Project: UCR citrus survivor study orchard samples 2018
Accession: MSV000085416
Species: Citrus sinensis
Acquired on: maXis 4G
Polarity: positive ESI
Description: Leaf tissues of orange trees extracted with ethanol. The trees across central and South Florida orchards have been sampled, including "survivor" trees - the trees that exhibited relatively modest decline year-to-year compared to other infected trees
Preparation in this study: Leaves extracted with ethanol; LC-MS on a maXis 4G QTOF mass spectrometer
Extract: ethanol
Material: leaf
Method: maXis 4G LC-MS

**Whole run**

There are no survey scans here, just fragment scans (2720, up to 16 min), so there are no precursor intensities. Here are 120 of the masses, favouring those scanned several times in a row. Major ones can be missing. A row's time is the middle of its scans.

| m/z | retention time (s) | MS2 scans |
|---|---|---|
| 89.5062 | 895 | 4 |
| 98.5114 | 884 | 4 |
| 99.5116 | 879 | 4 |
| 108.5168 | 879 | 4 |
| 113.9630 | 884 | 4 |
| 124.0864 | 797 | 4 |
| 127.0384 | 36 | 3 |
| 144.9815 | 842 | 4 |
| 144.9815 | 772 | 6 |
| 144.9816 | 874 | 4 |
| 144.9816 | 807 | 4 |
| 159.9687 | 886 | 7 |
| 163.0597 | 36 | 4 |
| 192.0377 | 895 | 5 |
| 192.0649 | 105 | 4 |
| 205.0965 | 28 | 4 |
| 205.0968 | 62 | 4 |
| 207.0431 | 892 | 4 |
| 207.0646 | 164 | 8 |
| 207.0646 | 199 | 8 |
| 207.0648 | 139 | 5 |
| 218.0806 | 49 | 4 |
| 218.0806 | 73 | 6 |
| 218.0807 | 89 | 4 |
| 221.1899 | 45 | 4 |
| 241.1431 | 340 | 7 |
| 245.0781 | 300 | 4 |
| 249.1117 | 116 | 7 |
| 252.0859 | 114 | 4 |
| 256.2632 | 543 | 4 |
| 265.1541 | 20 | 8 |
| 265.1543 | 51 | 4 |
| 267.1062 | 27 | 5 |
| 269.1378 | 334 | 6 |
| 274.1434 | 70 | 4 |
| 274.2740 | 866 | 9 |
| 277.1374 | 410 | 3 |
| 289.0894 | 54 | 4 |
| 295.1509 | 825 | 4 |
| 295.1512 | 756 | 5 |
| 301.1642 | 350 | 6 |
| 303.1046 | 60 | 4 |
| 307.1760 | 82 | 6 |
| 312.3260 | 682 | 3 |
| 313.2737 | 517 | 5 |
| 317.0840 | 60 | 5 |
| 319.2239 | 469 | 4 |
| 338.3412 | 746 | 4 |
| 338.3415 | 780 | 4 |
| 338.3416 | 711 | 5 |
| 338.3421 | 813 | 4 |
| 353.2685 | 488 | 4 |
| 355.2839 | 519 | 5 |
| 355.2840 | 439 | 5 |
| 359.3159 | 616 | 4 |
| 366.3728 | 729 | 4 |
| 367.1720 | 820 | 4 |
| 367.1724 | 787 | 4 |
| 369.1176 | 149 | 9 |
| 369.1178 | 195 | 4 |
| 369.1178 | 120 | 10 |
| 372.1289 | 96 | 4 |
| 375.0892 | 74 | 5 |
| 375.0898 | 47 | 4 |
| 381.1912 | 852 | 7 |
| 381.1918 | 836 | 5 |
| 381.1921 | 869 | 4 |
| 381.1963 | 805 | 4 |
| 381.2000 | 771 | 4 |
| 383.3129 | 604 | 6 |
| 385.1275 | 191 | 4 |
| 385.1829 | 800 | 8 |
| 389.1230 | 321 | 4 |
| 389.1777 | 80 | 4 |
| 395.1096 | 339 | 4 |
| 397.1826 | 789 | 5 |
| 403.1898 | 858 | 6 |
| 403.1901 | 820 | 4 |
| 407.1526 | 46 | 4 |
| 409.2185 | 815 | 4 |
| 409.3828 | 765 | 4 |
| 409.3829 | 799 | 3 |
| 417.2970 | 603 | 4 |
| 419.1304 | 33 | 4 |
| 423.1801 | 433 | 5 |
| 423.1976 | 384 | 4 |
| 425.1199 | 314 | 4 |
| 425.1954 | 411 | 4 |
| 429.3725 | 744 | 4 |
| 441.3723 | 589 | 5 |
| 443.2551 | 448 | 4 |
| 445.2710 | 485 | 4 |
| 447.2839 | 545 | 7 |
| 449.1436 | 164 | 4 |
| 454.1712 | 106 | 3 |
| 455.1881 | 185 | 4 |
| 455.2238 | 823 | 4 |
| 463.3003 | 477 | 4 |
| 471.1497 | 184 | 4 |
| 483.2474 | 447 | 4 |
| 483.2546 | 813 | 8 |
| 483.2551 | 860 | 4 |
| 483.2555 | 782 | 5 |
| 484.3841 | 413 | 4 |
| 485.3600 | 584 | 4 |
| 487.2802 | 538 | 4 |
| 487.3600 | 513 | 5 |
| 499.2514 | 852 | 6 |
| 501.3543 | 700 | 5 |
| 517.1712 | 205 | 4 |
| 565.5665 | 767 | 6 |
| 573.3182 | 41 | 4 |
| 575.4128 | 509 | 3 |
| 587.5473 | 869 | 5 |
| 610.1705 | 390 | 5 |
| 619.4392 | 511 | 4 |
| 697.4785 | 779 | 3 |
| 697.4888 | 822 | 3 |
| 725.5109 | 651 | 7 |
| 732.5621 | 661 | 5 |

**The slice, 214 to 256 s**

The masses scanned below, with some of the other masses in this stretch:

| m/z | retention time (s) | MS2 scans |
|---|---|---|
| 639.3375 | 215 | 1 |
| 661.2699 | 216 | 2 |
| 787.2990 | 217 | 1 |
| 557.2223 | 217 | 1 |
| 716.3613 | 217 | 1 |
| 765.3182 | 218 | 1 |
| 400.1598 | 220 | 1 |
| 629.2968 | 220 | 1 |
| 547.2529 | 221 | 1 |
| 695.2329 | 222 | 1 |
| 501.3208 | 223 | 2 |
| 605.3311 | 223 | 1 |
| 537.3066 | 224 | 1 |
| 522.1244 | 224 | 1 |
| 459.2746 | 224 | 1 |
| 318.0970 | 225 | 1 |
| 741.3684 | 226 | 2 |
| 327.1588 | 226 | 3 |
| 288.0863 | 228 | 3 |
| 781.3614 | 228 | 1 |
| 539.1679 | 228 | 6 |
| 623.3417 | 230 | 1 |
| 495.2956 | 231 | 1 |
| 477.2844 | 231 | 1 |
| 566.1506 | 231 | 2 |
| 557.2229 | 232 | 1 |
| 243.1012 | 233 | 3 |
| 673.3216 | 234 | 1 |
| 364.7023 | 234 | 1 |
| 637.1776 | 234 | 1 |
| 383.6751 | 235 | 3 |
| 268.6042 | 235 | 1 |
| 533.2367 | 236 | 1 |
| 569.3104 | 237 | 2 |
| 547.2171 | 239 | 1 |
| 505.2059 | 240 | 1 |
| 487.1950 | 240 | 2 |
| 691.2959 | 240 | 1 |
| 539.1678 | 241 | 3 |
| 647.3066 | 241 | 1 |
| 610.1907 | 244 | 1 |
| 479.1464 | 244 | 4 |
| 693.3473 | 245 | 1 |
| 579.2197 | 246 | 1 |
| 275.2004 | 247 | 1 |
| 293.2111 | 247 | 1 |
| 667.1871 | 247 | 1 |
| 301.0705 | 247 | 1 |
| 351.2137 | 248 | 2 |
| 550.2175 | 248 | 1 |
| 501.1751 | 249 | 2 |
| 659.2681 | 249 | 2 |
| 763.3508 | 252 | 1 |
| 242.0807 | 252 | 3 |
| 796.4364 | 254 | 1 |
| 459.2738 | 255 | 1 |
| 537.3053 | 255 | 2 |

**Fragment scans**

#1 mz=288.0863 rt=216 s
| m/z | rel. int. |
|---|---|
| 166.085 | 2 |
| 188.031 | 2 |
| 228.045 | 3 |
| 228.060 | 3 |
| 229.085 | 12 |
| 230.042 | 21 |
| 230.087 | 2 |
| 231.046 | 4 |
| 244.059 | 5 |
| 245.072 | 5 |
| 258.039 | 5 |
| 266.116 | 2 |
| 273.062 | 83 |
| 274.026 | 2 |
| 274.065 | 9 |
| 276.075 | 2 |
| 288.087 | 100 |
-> Ion C15H14NO5+, likely [M+H]+ of C15H13NO5; structure open. This scan alone may not settle the call. Estimated probability 0.93.
Annotated peaks: 229.085 C14H13O3+ loss of CHNO2; 244.059 C13H10NO4+ loss of C2H4O; 258.039 C13H8NO5+ loss of C2H6; 273.062 C14H11NO5+•; 288.087 C15H14NO5+ precursor
Structure candidates for C15H13NO5 [M+H]+, most likely first: 0.22 Citrusinine II, COc1c(O)cc(O)c2c(=O)c3cccc(O)c3n(C)c12; 0.04 COc1c(O)cc(OC)c2c(=O)c3cccc(O)c3[nH]c12 (in silico); 0.74 something else

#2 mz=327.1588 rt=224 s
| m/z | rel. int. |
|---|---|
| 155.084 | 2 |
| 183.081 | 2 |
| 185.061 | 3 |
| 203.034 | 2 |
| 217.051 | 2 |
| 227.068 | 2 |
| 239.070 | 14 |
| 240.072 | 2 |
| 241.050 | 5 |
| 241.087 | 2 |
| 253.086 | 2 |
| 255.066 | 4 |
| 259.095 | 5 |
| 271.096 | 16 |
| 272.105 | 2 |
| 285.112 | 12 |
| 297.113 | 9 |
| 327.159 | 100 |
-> Ion C20H23O4+, likely [M+H]+ of C20H22O4; structure open. Estimated probability 0.99.
Annotated peaks: 155.084 C12H11+ loss of C8H12O4; 183.081 C13H11O+ loss of C7H12O3; 203.034 C11H7O4+ loss of C9H16; 227.068 C14H11O3+ loss of C6H12O; 239.070 C15H11O3+ loss of C5H12O; 241.050 C14H9O4+ loss of C6H14; 253.086 C16H13O3+ loss of C4H10O; 255.066 C15H11O4+ loss of C5H12; 259.095 C15H15O4+ loss of C5H8; 271.096 C16H15O4+ loss of C4H8; 285.112 C17H17O4+ loss of C3H6; 327.159 C20H23O4+ precursor
Structure candidates for C20H22O4 [M+H]+, most likely first: 0.29 Dentatin, C=CC(C)(C)c1c2c(c(OC)c3ccc(=O)oc13)C=CC(C)(C)O2; 0.17 C=CC(C)(C)c1c(OC)c2c(c3ccc(=O)oc13)OC(C)(C)C=C2; 0.54 something else

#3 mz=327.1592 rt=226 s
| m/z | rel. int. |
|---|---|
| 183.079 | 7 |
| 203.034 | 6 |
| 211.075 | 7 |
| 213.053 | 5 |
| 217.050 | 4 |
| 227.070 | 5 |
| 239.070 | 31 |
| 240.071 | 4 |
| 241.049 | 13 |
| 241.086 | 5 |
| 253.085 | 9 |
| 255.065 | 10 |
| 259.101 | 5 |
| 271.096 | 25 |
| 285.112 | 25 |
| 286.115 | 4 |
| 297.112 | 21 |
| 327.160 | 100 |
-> Ion C20H23O4+, likely [M+H]+ of C20H22O4; structure open. Estimated probability 0.99.
Annotated peaks: 183.079 C13H11O+ loss of C7H12O3; 203.034 C11H7O4+ loss of C9H16; 211.075 C14H11O2+ loss of C6H12O2; 213.053 C13H9O3+ loss of C7H14O; 217.050 C12H9O4+ loss of C8H14; 227.070 C14H11O3+ loss of C6H12O; 239.070 C15H11O3+ loss of C5H12O; 241.049 C14H9O4+ loss of C6H14; 241.086 C15H13O3+ loss of C5H10O; 253.085 C16H13O3+ loss of C4H10O; 255.065 C15H11O4+ loss of C5H12; 271.096 C16H15O4+ loss of C4H8; 285.112 C17H17O4+ loss of C3H6; 297.112 C18H17O4+ loss of C2H6; 327.160 C20H23O4+ precursor
Structure candidates for C20H22O4 [M+H]+, most likely first: 0.29 Dentatin, C=CC(C)(C)c1c2c(c(OC)c3ccc(=O)oc13)C=CC(C)(C)O2; 0.17 C=CC(C)(C)c1c(OC)c2c(c3ccc(=O)oc13)OC(C)(C)C=C2; 0.54 something else

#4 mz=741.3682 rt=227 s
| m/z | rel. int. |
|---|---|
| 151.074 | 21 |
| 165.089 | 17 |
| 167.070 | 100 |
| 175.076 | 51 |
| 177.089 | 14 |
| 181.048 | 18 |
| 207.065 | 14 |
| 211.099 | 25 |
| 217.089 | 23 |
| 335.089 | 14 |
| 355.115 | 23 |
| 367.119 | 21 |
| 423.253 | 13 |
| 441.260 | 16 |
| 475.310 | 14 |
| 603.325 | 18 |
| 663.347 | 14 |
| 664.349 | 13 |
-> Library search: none. No confident formula.

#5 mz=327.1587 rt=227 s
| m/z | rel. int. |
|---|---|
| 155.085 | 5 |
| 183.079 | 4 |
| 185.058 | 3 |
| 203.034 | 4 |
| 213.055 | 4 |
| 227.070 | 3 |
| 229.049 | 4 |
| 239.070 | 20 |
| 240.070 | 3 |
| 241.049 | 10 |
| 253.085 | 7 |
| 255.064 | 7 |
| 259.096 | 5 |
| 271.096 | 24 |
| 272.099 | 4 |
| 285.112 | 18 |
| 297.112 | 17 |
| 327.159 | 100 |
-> Ion C20H23O4+, likely [M+H]+ of C20H22O4; structure open. Estimated probability 0.98.
Annotated peaks: 155.085 C12H11+ loss of C8H12O4; 183.079 C13H11O+ loss of C7H12O3; 185.058 C12H9O2+ loss of C8H14O2; 203.034 C11H7O4+ loss of C9H16; 213.055 C13H9O3+ loss of C7H14O; 227.070 C14H11O3+ loss of C6H12O; 229.049 C13H9O4+ loss of C7H14; 239.070 C15H11O3+ loss of C5H12O; 241.049 C14H9O4+ loss of C6H14; 253.085 C16H13O3+ loss of C4H10O; 255.064 C15H11O4+ loss of C5H12; 259.096 C15H15O4+ loss of C5H8; 271.096 C16H15O4+ loss of C4H8; 285.112 C17H17O4+ loss of C3H6; 297.112 C18H17O4+ loss of C2H6; 327.159 C20H23O4+ precursor
Structure candidates for C20H22O4 [M+H]+, most likely first: 0.29 Dentatin, C=CC(C)(C)c1c2c(c(OC)c3ccc(=O)oc13)C=CC(C)(C)O2; 0.17 C=CC(C)(C)c1c(OC)c2c(c3ccc(=O)oc13)OC(C)(C)C=C2; 0.54 something else

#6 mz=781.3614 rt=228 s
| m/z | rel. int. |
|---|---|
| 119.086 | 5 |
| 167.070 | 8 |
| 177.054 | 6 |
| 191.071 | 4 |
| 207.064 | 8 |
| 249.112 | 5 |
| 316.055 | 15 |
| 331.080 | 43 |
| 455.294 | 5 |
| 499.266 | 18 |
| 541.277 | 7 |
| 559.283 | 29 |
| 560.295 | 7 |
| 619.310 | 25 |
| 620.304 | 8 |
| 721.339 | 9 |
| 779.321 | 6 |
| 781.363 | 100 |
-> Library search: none. No confident formula. Neutral losses: C2H4O2 to 721.339, C6H10O5 to 619.310. Fragments with one fitting formula: 119.086 C9H11+.

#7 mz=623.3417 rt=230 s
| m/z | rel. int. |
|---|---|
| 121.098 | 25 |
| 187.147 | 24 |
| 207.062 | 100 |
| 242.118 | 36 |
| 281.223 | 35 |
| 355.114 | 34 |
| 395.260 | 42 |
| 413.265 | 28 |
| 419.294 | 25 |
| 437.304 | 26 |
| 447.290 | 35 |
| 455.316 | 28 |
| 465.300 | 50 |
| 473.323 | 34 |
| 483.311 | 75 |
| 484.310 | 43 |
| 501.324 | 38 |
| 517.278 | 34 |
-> Composition C33H51O11+; not identified further. Estimated probability 0.90.
Annotated peaks: 187.147 C14H19+; 395.260 C19H39O8+; 413.265 C26H37O4+; 437.304 C29H41O3+ loss of C4H10O8; 455.316 C29H43O4+ loss of C4H8O7; 465.300 C30H41O4+; 473.323 C29H45O5+ loss of C4H6O6; 517.278 C29H41O8+ loss of C4H10O3

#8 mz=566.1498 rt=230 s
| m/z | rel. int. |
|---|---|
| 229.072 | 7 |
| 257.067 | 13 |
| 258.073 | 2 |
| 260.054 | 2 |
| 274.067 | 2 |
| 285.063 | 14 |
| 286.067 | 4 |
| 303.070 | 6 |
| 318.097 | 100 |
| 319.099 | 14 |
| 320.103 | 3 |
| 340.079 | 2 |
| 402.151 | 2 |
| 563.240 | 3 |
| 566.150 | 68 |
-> Ion C25H28NO14+, likely [M+H]+ of C25H27NO14; structure open. Estimated probability 0.72.
Annotated peaks: 257.067 C14H11NO4+•; 285.063 C15H11NO5+•; 303.070 C12H15O9+; 318.097 C16H16NO6+; 566.150 C25H28NO14+ precursor

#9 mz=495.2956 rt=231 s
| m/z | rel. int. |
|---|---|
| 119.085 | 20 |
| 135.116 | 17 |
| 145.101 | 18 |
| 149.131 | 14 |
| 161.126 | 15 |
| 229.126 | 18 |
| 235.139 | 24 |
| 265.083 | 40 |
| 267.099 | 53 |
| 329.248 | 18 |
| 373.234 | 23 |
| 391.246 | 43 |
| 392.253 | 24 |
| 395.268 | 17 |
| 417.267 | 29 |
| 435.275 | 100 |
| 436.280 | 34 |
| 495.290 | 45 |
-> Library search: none. Formula candidates: C28H39N4O4+ 0.19. Neutral losses: C2H4O2 to 435.275. Fragments with one fitting formula: 149.131 C11H17+, 145.101 C11H13+, 135.116 C10H15+, 119.085 C9H11+.

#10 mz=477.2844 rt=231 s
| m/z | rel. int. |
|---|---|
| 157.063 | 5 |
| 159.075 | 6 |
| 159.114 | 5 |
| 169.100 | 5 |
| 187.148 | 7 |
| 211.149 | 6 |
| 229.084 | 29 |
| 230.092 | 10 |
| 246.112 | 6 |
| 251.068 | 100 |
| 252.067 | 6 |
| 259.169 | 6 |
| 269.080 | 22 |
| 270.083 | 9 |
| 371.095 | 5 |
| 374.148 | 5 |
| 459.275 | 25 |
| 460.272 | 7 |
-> Ion formula probably C27H41O7+. This scan alone may not settle the call. Estimated probability 0.75.
Annotated peaks: 157.063 C11H9O+; 169.100 C13H13+; 187.148 C14H19+; 229.084 C14H13O3+; 251.068 C16H11O3+; 259.169 C17H23O2+; 459.275 C27H39O6+ loss of H2O

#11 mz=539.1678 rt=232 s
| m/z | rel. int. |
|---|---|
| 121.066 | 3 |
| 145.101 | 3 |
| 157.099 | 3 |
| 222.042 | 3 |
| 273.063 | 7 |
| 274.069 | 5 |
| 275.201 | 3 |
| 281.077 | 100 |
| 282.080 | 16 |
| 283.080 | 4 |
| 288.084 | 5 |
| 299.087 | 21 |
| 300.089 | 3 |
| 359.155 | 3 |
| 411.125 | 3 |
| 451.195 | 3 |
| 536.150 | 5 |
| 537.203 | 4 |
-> Composition C30H28NaO8+; not identified further. Estimated probability 0.99.
Annotated peaks: 281.077 C15H14NaO4+; 299.087 C15H16NaO5+

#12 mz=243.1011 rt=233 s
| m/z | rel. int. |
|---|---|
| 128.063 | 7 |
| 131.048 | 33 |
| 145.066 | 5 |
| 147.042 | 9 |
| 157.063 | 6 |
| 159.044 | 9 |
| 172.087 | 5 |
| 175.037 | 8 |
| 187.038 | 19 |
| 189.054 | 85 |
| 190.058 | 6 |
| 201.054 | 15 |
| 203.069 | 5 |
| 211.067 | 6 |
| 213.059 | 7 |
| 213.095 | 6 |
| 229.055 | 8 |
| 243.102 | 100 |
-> Composition C15H15O3+; not identified further. Estimated probability 1.00. Class: Coumarins and derivatives.
Annotated peaks: 131.048 C9H7O+ loss of C6H8O2; 147.042 C9H7O2+ loss of C6H8O; 159.044 C10H7O2+ loss of C5H8O; 187.038 C11H7O3+ loss of C4H8; 189.054 C11H9O3+ loss of C4H6; 201.054 C12H9O3+ loss of C3H6; 203.069 C12H11O3+ loss of C3H4; 243.102 C15H15O3+ precursor

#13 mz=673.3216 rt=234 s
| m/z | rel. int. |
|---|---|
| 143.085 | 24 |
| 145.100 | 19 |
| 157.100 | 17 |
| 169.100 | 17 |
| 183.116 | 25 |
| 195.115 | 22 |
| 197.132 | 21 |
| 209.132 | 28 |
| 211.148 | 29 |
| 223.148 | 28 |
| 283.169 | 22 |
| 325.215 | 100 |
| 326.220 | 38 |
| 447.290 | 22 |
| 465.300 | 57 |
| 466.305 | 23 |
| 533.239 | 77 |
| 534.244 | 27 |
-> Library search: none. No confident formula. Fragments with one fitting formula: 169.100 C13H13+, 157.100 C12H13+, 145.100 C11H13+, 143.085 C11H11+.

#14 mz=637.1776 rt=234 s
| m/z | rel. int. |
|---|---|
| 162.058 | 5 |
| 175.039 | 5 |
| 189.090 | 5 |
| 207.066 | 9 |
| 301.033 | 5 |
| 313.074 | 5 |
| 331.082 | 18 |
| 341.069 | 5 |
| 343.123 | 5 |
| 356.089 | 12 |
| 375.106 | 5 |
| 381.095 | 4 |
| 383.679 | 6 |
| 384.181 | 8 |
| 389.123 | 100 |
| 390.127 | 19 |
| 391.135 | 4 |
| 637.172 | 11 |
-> Ion C29H33O16+, likely [M+H]+ of C29H32O16; structure open. Estimated probability 0.74.
Annotated peaks: 175.039 C10H7O3+; 189.090 C12H13O2+; 301.033 C15H9O7+; 313.074 C10H17O11+; 331.082 C17H15O7+; 341.069 C11H17O12+; 343.123 C12H23O11+; 356.089 C19H16O7+•; 375.106 C19H19O8+; 381.095 C21H17O7+; 389.123 C20H21O8+; 391.135 C20H23O8+; 637.172 C29H33O16+ precursor

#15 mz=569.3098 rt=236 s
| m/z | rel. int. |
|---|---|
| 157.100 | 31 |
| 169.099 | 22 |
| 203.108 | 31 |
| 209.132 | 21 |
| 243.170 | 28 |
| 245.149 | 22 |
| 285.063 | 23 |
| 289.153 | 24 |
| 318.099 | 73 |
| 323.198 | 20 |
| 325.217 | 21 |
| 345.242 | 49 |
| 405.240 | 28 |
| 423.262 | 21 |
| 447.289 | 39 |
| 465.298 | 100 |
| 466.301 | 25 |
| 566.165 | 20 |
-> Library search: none. No confident formula. Fragments with one fitting formula: 157.100 C12H13+.

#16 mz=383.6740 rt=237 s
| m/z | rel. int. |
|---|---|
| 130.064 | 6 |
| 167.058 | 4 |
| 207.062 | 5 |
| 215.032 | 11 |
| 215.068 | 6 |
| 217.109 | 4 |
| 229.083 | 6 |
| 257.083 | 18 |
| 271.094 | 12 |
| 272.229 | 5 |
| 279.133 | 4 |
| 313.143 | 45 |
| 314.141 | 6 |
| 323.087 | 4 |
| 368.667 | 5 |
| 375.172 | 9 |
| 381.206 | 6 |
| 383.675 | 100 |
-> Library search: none. No confident formula. Fragments with one fitting formula: 130.064 C9H8N+.

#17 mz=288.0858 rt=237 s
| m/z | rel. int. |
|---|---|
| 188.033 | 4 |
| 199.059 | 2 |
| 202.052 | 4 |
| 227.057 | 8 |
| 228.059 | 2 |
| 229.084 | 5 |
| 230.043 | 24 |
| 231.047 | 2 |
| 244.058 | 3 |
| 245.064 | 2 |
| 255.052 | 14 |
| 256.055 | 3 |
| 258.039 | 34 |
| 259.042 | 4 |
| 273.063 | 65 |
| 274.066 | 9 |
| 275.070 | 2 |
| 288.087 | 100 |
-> Ion C15H14NO5+, likely [M+H]+ of C15H13NO5; structure open. Estimated probability 1.00. Class: Quinolines and derivatives.
Annotated peaks: 188.033 C10H6NO3+ loss of C5H8O2; 227.057 C13H9NO3+•; 229.084 C14H13O3+ loss of CHNO2; 230.043 C12H8NO4+ loss of C3H6O; 255.052 C14H9NO4+•; 258.039 C13H8NO5+ loss of C2H6; 273.063 C14H11NO5+•; 288.087 C15H14NO5+ precursor
Structure candidates for C15H13NO5 [M+H]+, most likely first: 0.24 Citrusinine II, COc1c(O)cc(O)c2c(=O)c3cccc(O)c3n(C)c12; 0.05 COc1c(O)cc(OC)c2c(=O)c3cccc(O)c3[nH]c12 (in silico); 0.71 something else

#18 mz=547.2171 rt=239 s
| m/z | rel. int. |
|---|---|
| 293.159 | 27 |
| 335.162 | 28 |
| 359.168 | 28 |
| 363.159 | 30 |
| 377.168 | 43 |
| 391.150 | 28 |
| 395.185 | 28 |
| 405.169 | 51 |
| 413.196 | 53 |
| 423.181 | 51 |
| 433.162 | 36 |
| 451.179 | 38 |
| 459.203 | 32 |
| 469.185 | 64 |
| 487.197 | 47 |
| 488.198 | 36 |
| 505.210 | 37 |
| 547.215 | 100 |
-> Ion C28H35O11+, likely [M+H]+ of C28H34O11; structure open. Estimated probability 0.86.
Annotated peaks: 293.159 C13H25O7+; 335.162 C22H23O3+; 359.168 C17H27O8+ loss of C11H8O3; 363.159 C23H23O4+ loss of C5H12O7; 395.185 C24H27O5+ loss of C4H8O6; 405.169 C25H25O5+; 413.196 C24H29O6+ loss of C4H6O5; 423.181 C25H27O6+ loss of C3H8O5; 433.162 C26H25O6+; 469.185 C26H29O8+ loss of C2H6O3; 487.197 C26H31O9+ loss of C2H4O2; 547.215 C28H35O11+ precursor

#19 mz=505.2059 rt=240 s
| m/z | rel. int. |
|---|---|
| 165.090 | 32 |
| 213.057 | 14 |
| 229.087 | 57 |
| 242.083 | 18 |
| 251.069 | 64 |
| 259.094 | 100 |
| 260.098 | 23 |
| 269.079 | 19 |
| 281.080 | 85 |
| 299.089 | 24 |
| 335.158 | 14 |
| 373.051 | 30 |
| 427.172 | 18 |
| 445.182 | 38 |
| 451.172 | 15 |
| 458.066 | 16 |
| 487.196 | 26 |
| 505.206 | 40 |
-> Ion formula probably C26H33O10+. This scan alone may not settle the call. Estimated probability 0.82.
Annotated peaks: 165.090 C10H13O2+; 251.069 C16H11O3+; 259.094 C15H15O4+; 269.079 C16H13O4+; 281.080 C17H13O4+; 299.089 C17H15O5+; 427.172 C24H27O7+ loss of C2H6O3; 445.182 C24H29O8+ loss of C2H4O2; 451.172 C26H27O7+ loss of 3 H2O; 487.196 C26H31O9+ loss of H2O; 505.206 C26H33O10+ precursor

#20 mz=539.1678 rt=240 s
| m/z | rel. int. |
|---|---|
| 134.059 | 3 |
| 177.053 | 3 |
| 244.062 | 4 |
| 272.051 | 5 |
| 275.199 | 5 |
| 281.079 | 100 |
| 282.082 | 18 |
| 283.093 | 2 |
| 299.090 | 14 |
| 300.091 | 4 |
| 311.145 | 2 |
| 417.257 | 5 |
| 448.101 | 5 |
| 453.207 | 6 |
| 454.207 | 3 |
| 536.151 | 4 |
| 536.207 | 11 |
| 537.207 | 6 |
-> Composition C30H28NaO8+; not identified further. Estimated probability 0.99.

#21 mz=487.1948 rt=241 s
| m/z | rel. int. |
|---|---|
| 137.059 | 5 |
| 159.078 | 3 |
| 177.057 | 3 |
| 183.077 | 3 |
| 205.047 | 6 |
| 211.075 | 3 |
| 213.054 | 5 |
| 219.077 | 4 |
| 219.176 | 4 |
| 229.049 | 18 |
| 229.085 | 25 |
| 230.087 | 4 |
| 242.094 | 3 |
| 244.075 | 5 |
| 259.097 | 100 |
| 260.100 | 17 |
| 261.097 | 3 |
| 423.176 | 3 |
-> Ion formula probably C26H31O9+. This ion alone may not settle the call. Estimated probability 0.66.
Annotated peaks: 137.059 C8H9O2+; 213.054 C13H9O3+; 229.049 C13H9O4+; 229.085 C14H13O3+; 259.097 C15H15O4+

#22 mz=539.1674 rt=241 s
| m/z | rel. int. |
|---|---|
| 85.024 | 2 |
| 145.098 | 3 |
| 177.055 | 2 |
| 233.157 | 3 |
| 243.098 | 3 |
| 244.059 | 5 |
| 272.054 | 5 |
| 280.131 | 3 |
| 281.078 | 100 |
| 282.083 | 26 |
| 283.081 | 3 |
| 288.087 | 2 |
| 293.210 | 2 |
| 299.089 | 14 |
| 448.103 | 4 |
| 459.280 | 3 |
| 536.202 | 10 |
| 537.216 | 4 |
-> Composition C30H28NaO8+; not identified further. Estimated probability 0.99.

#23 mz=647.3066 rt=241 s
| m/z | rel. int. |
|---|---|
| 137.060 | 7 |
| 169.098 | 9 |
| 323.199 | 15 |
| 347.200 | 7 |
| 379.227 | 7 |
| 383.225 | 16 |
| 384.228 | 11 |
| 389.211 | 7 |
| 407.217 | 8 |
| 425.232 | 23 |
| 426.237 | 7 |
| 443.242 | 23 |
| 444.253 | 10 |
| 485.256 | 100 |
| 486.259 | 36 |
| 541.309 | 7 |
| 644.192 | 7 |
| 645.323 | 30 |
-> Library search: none. No confident formula. Neutral losses: C6H10O5 to 485.256, C12H20O10 to 323.199.

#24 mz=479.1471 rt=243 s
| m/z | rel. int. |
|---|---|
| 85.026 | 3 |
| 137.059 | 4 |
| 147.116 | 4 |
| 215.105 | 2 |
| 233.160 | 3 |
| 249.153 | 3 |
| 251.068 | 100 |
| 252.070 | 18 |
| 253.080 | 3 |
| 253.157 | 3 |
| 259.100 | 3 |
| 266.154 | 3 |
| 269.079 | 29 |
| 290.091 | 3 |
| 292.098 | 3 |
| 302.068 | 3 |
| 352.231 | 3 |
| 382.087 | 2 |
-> Composition C28H24NaO6+; not identified further. This scan alone may not settle the call. Estimated probability 0.95.
Annotated peaks: 137.059 C8H9O2+; 147.116 C11H15+

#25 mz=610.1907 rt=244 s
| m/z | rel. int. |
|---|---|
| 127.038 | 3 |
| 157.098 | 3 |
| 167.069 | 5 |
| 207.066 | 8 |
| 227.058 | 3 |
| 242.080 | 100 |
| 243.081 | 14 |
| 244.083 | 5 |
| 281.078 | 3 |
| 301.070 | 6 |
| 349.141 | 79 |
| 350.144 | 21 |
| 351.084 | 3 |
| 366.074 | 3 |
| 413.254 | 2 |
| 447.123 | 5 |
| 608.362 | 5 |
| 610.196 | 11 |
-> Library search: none. Formula candidates: C31H32NO12+ 0.29.

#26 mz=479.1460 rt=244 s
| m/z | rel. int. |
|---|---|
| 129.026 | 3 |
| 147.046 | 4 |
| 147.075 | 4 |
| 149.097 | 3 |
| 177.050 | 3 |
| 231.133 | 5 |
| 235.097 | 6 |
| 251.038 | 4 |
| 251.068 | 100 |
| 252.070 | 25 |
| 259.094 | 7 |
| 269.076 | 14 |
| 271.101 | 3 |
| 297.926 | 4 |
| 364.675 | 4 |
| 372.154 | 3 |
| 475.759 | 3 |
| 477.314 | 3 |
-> Composition C28H24NaO6+; not identified further. This scan alone may not settle the call. Estimated probability 0.97.
Annotated peaks: 235.097 C13H15O4+; 269.076 C14H14NaO4+

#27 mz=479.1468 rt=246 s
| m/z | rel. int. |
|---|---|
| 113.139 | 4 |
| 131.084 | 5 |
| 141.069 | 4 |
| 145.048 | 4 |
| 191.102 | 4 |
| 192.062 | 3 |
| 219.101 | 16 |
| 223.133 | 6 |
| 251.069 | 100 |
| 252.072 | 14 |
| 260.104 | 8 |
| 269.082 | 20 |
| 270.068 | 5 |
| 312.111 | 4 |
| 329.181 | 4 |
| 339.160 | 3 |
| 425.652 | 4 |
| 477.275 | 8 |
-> Composition C28H24NaO6+; not identified further. This scan alone may not settle the call. Estimated probability 0.96.
Annotated peaks: 131.084 C10H11+; 141.069 C11H9+; 219.101 C13H15O3+; 251.069 C16H11O3+; 269.082 C16H13O4+

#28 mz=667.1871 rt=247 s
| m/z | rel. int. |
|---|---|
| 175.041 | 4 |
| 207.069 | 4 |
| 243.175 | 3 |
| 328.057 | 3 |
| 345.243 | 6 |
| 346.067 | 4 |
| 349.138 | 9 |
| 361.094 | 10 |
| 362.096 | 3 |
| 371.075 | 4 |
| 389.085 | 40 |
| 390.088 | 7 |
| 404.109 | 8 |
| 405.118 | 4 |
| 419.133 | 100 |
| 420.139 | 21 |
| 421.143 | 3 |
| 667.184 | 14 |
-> Ion C30H35O17+, likely [M+H]+ of C30H34O17; structure open. Estimated probability 0.95. Class: Flavonoids.
Annotated peaks: 361.094 C11H21O13+; 371.075 C19H15O8+; 389.085 C19H17O9+; 419.133 C21H23O9+; 667.184 C30H35O17+ precursor

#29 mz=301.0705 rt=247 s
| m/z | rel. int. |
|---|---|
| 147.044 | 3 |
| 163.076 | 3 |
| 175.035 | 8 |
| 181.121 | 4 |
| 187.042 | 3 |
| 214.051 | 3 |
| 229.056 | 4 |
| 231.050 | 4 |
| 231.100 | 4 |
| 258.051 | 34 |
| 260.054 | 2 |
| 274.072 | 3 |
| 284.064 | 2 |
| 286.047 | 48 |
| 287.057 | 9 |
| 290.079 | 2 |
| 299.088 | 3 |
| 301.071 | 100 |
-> Composition C16H13O6+; not identified further. Estimated probability 1.00. Class: Flavonoids.
Annotated peaks: 147.044 C9H7O2+ loss of C7H6O4; 258.051 C14H10O5+•; 286.047 C15H10O6+•; 301.071 C16H13O6+ precursor

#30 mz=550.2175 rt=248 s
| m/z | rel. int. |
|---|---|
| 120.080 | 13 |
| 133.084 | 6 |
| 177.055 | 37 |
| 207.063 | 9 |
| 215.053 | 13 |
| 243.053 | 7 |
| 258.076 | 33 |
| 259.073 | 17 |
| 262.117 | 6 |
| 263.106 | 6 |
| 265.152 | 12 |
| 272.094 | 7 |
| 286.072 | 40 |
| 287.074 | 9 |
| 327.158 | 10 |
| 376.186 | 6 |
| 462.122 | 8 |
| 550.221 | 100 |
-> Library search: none. No confident formula. Fragments with one fitting formula: 120.080 C8H10N+. Commonly read as 120.080 (phenylalanine immonium), though other structures fit.

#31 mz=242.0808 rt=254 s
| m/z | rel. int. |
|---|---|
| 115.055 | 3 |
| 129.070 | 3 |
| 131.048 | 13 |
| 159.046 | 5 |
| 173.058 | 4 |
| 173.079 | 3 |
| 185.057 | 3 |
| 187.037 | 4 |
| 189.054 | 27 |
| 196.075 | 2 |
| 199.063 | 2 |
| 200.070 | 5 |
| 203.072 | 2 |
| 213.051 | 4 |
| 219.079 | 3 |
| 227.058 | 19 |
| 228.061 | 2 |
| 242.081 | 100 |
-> Ion C14H12NO3+, likely [M+H]+ of C14H11NO3; structure open. Estimated probability 0.77.
Annotated peaks: 129.070 C10H9+ loss of C4H3NO3; 131.048 C9H7O+ loss of C5H5NO2; 173.058 C11H9O2+ loss of C3H3NO; 187.037 C11H7O3+ loss of C3H5N; 189.054 C11H9O3+ loss of C3H3N; 196.075 C13H10NO+ loss of CH2O2; 200.070 C12H10NO2+ loss of C2H2O; 227.058 C13H9NO3+•; 242.081 C14H12NO3+ precursor

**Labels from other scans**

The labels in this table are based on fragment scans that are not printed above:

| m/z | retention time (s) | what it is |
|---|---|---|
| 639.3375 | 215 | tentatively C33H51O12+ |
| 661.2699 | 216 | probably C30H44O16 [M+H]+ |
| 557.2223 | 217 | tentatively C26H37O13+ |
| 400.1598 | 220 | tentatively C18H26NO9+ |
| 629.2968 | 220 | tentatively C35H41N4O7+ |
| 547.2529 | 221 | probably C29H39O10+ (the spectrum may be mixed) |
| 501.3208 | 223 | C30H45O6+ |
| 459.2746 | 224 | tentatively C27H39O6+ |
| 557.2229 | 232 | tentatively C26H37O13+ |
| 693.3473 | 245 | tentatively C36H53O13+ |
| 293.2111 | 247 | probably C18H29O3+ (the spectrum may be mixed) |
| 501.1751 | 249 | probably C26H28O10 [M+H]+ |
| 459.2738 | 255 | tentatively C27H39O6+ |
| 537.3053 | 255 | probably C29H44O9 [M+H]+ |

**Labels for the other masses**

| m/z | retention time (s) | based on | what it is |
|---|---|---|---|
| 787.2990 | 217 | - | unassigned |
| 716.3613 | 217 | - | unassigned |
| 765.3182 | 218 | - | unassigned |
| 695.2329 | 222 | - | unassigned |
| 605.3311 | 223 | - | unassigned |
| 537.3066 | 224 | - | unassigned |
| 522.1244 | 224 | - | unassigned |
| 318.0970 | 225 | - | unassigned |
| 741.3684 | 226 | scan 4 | unassigned |
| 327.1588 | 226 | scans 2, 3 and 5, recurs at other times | probably C20H22O4 [M+H]+ (perhaps background, or a peak's tail) |
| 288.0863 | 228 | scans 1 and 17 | probably C15H13NO5 [M+H]+ |
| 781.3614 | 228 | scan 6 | unassigned |
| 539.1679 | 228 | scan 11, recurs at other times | C30H28NaO8+ (perhaps background, or a peak's tail) |
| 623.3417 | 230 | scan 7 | C33H51O11+ |
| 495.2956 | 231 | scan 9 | unassigned |
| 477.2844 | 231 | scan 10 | tentatively C27H41O7+ |
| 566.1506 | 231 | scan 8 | probably C25H27NO14 [M+H]+ |
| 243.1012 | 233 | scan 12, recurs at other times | C15H15O3+ (perhaps background, or a peak's tail) |
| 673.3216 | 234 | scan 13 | unassigned |
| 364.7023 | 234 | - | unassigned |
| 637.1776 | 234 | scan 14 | probably C29H32O16 [M+H]+ |
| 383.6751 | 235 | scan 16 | unassigned |
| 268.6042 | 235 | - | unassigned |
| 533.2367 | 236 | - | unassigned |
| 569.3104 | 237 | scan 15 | unassigned |
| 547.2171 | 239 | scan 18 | probably C28H34O11 [M+H]+ |
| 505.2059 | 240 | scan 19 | tentatively C26H33O10+ |
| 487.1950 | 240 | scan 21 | tentatively C26H31O9+ |
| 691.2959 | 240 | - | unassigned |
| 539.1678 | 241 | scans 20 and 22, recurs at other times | C30H28NaO8+ (perhaps background, or a peak's tail) |
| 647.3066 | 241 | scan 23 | unassigned |
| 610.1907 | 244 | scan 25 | unassigned |
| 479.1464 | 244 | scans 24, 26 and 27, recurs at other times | probably C28H24NaO6+ (perhaps background, or a peak's tail) |
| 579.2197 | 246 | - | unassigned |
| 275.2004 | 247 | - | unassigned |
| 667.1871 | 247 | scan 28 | probably C30H34O17 [M+H]+ |
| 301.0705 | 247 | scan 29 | C16H13O6+ |
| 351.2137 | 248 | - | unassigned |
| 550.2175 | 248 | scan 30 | unassigned |
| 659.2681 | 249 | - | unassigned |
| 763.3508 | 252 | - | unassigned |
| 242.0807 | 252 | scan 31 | probably C14H11NO3 [M+H]+ |
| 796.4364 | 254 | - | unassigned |